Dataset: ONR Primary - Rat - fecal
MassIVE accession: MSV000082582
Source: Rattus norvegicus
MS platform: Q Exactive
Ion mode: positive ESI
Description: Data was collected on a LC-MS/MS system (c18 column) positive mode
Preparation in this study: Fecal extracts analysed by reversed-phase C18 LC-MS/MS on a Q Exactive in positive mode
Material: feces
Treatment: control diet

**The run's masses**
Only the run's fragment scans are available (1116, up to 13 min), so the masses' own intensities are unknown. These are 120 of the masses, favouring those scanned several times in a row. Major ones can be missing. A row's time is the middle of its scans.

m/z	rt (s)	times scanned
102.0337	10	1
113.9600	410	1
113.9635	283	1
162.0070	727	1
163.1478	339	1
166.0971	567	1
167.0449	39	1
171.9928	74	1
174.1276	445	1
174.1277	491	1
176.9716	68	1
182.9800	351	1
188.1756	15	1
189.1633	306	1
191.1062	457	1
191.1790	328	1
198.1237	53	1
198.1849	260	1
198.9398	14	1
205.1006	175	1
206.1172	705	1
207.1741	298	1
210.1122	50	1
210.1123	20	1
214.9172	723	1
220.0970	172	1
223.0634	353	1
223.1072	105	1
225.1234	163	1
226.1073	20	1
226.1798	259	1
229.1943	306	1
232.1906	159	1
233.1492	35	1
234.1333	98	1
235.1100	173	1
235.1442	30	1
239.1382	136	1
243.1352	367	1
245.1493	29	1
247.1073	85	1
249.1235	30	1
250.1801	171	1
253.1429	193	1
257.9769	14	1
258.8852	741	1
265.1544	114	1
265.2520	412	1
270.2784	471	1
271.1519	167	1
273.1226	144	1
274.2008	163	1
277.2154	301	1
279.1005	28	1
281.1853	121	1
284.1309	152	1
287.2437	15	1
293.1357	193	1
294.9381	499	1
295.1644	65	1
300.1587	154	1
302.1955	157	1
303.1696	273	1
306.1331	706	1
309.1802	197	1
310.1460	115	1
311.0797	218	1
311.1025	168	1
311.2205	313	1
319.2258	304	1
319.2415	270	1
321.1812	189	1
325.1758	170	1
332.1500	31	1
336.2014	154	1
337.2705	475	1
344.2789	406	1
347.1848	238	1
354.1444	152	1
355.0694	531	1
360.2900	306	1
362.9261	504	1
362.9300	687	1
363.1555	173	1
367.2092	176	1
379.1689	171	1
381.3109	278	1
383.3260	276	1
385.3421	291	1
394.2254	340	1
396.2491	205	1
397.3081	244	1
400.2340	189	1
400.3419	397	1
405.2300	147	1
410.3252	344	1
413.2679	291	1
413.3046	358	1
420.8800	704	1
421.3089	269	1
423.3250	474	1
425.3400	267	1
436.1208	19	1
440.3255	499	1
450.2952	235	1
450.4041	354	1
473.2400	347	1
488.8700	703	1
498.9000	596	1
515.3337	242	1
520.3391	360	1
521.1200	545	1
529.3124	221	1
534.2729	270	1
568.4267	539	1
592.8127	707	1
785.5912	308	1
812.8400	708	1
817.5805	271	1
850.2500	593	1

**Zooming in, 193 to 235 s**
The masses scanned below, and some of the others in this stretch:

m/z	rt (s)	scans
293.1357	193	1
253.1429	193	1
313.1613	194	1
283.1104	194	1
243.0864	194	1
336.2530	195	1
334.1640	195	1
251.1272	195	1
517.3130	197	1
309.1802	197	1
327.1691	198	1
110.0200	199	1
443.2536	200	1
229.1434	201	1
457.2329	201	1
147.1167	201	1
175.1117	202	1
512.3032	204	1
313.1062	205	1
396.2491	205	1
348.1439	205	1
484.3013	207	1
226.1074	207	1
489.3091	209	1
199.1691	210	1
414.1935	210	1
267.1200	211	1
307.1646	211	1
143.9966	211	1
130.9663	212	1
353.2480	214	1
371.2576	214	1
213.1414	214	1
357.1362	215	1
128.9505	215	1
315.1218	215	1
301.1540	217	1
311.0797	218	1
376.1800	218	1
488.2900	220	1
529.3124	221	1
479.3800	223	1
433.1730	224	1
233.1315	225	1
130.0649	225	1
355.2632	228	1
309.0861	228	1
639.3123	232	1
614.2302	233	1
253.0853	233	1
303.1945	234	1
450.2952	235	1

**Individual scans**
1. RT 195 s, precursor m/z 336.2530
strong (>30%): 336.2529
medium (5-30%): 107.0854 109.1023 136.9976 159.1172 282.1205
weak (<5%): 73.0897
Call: Ion formula probably C20H34NO3+.

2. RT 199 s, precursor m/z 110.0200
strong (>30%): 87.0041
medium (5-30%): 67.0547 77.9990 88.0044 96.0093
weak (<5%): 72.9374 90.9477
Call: Likely inorganic or metal-containing ion. This scan alone may not settle the call.

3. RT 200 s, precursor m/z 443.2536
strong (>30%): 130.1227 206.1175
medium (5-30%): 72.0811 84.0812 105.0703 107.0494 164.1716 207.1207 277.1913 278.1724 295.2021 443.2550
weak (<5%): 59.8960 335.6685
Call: Ion C25H35N2O5+, likely [M+H]+ of C25H34N2O5; structure open.
Chance of each structure for C25H34N2O5 [M+H]+:
  O=C(CCc1ccc(O)cc1)NCCCN(CCCCO)C(=O)CCc1ccc(O)cc1 (in silico), p=18%
  none of these, p=82%
Peaks:
  72.0811 C4H10N+
  84.0812 C5H10N+
  105.0703 C8H9+
  107.0494 C7H7O+
  130.1227 C7H16NO+
  206.1175 C12H16NO2+
  277.1913 C16H25N2O2+
  295.2021 C16H27N2O3+
  443.2550 C25H35N2O5+ (precursor)

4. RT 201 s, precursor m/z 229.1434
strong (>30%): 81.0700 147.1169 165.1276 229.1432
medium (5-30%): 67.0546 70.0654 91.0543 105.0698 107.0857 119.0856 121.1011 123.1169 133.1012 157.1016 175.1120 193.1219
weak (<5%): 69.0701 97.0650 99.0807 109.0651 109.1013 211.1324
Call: Losses from the precursor: 3 H2O to 175.1120, CH2O2 + H2O to 165.1276. Fragments with one fitting formula: 165.1276 C11H17O+, 123.1169 C9H15+, 121.1011 C9H13+, 107.0857 C8H11+, 81.0700 C6H9+, 70.0654 C4H8N+, 67.0546 C5H7+. Formula: undetermined. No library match.

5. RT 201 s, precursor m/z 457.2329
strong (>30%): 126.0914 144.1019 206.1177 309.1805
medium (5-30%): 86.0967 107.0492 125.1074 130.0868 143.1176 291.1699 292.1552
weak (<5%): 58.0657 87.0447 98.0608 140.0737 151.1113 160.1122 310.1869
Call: Ion formula probably C25H33N2O6+.
Chance of each structure for C25H32N2O6 [M+H]+:
  O=C(O)CCCN(CCCNC(=O)CCc1ccc(O)cc1)C(=O)CCc1ccc(O)cc1 (in silico), p=12%
  none of these, p=88%
Peaks:
  86.0967 C5H12N+
  107.0492 C7H7O+
  125.1074 C7H13N2+
  126.0914 C7H12NO+
  130.0868 C6H12NO2+
  143.1176 C7H15N2O+
  144.1019 C7H14NO2+
  206.1177 C12H16NO2+
  291.1699 C16H23N2O3+
  292.1552 C16H22NO4+
  309.1805 C16H25N2O4+

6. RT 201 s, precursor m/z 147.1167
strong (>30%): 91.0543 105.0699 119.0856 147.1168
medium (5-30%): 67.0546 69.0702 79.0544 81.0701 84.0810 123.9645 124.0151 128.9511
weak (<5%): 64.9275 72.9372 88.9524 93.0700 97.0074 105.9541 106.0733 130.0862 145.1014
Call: Losses from the precursor: C2H4 to 119.0856, C3H6 to 105.0699, C4H8 to 91.0543, C5H8 to 79.0544. Fragments with one fitting formula: 119.0856 C9H11+, 105.0699 C8H9+, 91.0543 C7H7+, 81.0701 C6H9+, 79.0544 C6H7+, 69.0702 C5H9+, 67.0546 C5H7+. Possible markers: 91.0543 (benzyl or tropylium). Formula: undetermined. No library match.

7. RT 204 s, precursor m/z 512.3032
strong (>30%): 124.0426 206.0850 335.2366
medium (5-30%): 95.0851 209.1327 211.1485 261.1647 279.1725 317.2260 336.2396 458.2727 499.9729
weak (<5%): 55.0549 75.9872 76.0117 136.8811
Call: Ion C27H46NO6S+, likely [M+H]+ of C27H45NO6S; structure open. Likely class: Steroids and steroid derivatives.
Chance of each structure for C27H45NO6S [M+H]+:
  CC(CCC(=O)NCCS(C)(=O)=O)C1CCC2C3C(=O)CC4CC(O)CCC4(C)C3CC(O)C12C (in silico), p=18%
  none of these, p=82%
Peaks:
  55.0549 C4H7+
  95.0851 C7H11+
  124.0426 C3H10NO2S+
  206.0850 C8H16NO3S+
  209.1327 C16H17+
  211.1485 C16H19+
  261.1647 C20H21+
  317.2260 C24H29+
  335.2366 C24H31O+
  458.2727 C27H40NO3S+ (loss of 3 H2O)

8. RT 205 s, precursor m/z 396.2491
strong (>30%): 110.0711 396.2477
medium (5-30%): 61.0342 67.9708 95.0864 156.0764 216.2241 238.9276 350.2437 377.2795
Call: Ion C20H34N3O5+, likely [M+H]+ of C20H33N3O5; structure open. This scan alone may not settle the call.
Chance of each structure for C20H33N3O5 [M+H]+:
  O=C(O)CCCCCCCCCCCCC(=O)NC(Cc1cnc[nH]1)C(=O)O (in silico), p=12%
  CCCCCCCCCCOC(=O)CCC(=O)NC(Cc1cnc[nH]1)C(=O)O (in silico), p=3%
  none of these, p=85%
Peaks:
  95.0864 C7H11+
  110.0711 C5H8N3+
  156.0764 C6H10N3O2+
  350.2437 C19H32N3O3+ (loss of CH2O2)
  396.2477 C20H34N3O5+ (precursor)

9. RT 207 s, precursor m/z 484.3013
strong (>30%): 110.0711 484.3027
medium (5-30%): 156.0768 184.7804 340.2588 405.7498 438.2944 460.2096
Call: Ion C24H42N3O7+, likely [M+H]+ of C24H41N3O7; structure open. Likely class: Carboxylic acids and derivatives.
Chance of each structure for C24H41N3O7 [M+H]+:
  CC(CCCCCCCCCC(=O)NC(Cc1cnc[nH]1)C(=O)O)OC1OC(C)C(O)CC1O (in silico), p=11%
  none of these, p=89%
Peaks:
  110.0711 C5H8N3+
  156.0768 C6H10N3O2+
  340.2588 C18H34N3O3+
  438.2944 C23H40N3O5+ (loss of CH2O2)
  484.3027 C24H42N3O7+ (precursor)

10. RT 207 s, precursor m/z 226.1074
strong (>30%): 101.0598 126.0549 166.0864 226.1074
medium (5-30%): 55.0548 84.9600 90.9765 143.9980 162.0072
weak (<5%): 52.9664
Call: Ion formula probably C11H16NO4+.
Chance of each structure for C11H15NO4 [M+H]+:
  5-(3-hydroxy-2-methyl-4-oxo-1-pyridinyl)pentanoic acid, Cc1c(O)c(=O)ccn1CCCCC(=O)O, p=35%
  none of these, p=65%
Peaks:
  55.0548 C4H7+
  101.0598 C5H9O2+
  126.0549 C6H8NO2+
  166.0864 C9H12NO2+ (loss of C2H4O2)
  226.1074 C11H16NO4+ (precursor)

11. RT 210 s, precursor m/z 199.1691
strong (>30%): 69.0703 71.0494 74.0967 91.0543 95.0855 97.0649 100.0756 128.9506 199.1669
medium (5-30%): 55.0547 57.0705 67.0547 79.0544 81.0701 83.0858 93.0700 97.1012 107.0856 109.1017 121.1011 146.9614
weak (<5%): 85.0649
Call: Fragments with one fitting formula: 109.1017 C8H13+, 97.1012 C7H13+, 97.0649 C6H9O+, 95.0855 C7H11+, 83.0858 C6H11+, 81.0701 C6H9+, 71.0494 C4H7O+, 69.0703 C5H9+, 67.0547 C5H7+, 57.0705 C4H9+, 55.0547 C4H7+. Formula: undetermined. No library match.

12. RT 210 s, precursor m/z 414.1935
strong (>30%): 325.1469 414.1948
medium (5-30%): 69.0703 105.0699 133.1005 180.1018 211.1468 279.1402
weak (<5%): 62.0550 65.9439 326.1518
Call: Fragments with one fitting formula: 133.1005 C10H13+, 105.0699 C8H9+, 69.0703 C5H9+. Formula: undetermined. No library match.

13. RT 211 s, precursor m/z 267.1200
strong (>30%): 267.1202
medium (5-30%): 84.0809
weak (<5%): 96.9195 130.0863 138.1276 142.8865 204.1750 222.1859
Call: Fragments with one fitting formula: 130.0863 C6H12NO2+, 84.0809 C5H10N+. Possible markers: 84.0809 (lysine or pipecolate immonium). Formula: undetermined. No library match.

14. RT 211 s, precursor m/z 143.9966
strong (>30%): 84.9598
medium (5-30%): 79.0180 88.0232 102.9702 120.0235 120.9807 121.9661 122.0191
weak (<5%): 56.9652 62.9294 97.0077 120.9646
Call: Likely inorganic or metal-containing ion.

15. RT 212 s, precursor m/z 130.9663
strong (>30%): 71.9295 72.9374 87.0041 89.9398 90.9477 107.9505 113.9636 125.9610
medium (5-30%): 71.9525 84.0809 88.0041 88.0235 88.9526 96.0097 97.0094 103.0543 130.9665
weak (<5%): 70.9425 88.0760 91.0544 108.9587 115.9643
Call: Probably not a sample metabolite as such: iron adduct ion, FeC2H5NO2+.

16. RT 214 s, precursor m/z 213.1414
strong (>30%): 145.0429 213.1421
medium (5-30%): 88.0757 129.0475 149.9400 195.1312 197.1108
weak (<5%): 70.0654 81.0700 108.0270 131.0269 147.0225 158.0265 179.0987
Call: Losses from the precursor: H2O to 195.1312. Fragments with one fitting formula: 81.0700 C6H9+, 70.0654 C4H8N+. Formula: undetermined. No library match.

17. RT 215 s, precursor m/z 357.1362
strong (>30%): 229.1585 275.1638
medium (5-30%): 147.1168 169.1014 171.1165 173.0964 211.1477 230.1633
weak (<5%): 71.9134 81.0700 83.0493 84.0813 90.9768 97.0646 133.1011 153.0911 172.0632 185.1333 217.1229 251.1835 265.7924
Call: Ion formula probably C17H25O6S+. This scan alone may not settle the call.
Peaks:
  133.1011 C10H13+
  147.1168 C11H15+
  153.0911 C9H13O2+
  169.1014 C13H13+
  171.1165 C13H15+
  173.0964 C12H13O+
  211.1477 C16H19+
  229.1585 C16H21O+
  275.1638 C17H23O3+ (loss of H2O3S)

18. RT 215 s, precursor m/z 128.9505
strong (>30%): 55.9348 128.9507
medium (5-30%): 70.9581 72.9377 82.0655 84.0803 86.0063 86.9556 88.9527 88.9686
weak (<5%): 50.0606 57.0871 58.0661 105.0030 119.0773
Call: Likely inorganic or metal-containing ion.

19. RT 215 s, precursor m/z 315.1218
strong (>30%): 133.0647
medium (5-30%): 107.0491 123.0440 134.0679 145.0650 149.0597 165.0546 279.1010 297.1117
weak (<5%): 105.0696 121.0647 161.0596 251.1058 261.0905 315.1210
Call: Ion C18H19O5+, likely [M+H]+ of C18H18O5; structure open. Likely class: Furanoid lignans.
Chance of each structure for C18H18O5 [M+H]+:
  5-Hydroxyenterolactone, O=C1OCC(Cc2cccc(O)c2)C1Cc1cc(O)cc(O)c1, p=26%
  4'-Hydroxyenterolactone, O=C1OCC(Cc2ccc(O)c(O)c2)C1Cc1cccc(O)c1, p=10%
  4-Hydroxyenterolactone, O=C1OCC(Cc2cccc(O)c2)C1Cc1ccc(O)c(O)c1, p=8%
  6'-Hydroxyenterolactone, O=C1OCC(Cc2cc(O)ccc2O)C1Cc1cccc(O)c1, p=4%
  6-Hydroxyenterolactone, O=C1OCC(Cc2cccc(O)c2)C1Cc1cc(O)ccc1O, p=4%
  none of these, p=48%
Peaks:
  107.0491 C7H7O+
  123.0440 C7H7O2+
  133.0647 C9H9O+
  145.0650 C10H9O+
  149.0597 C9H9O2+
  165.0546 C9H9O3+
  279.1010 C18H15O3+ (loss of 2 H2O)
  297.1117 C18H17O4+ (loss of H2O)
  315.1210 C18H19O5+ (precursor)

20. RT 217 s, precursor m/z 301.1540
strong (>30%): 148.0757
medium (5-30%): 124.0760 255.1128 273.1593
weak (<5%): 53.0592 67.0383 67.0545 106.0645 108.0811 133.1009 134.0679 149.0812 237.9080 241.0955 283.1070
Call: Ion formula C17H21N2O3+; adduct and structure open. This scan alone may not settle the call.
Peaks:
  124.0760 C7H10NO+
  148.0757 C9H10NO+
  255.1128 C15H15N2O2+ (loss of C2H6O)
  273.1593 C16H21N2O2+ (loss of CO)

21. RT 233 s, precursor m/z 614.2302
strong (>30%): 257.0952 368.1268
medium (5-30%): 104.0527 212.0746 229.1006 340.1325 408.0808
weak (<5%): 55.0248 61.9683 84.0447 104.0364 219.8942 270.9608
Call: Tentative formulas, best first: C34H36N3O6S+ 0.08. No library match.

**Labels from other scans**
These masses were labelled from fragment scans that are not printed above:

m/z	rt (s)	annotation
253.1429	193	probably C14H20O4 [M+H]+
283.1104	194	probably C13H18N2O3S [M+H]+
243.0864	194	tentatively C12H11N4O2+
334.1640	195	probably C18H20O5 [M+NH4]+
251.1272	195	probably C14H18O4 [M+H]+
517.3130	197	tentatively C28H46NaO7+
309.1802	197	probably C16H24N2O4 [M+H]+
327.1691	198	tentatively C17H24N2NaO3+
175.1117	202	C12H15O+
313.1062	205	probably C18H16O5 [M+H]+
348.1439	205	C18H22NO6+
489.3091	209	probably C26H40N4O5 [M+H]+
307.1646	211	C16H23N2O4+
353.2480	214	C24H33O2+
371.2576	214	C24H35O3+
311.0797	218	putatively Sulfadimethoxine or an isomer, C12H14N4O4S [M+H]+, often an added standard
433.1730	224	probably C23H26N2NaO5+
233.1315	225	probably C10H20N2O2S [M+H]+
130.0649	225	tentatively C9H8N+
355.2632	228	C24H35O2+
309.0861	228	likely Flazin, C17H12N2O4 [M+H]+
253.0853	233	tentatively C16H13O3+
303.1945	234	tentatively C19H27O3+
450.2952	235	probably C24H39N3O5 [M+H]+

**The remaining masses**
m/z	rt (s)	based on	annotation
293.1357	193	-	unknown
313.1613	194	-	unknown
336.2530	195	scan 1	tentatively C20H34NO3+
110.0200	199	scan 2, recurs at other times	probably an inorganic or metal-containing ion (perhaps background, or a peak's tail)
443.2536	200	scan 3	probably C25H34N2O5 [M+H]+
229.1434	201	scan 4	unknown
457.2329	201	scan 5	tentatively C25H33N2O6+
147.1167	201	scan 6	unknown
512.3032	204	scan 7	probably C27H45NO6S [M+H]+
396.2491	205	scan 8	probably C20H33N3O5 [M+H]+
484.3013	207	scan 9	probably C24H41N3O7 [M+H]+
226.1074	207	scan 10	tentatively C11H16NO4+
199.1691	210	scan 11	unknown
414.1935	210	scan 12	unknown
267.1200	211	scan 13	unknown
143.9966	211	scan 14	probably an inorganic or metal-containing ion
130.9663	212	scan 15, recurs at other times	probably an iron adduct ion (perhaps background, or a peak's tail)
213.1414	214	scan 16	unknown
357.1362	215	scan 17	tentatively C17H25O6S+
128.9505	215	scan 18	probably an inorganic or metal-containing ion
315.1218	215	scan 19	probably C18H18O5 [M+H]+
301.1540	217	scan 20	probably C17H21N2O3+
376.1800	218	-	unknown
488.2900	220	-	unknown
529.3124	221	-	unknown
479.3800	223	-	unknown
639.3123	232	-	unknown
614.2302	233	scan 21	unknown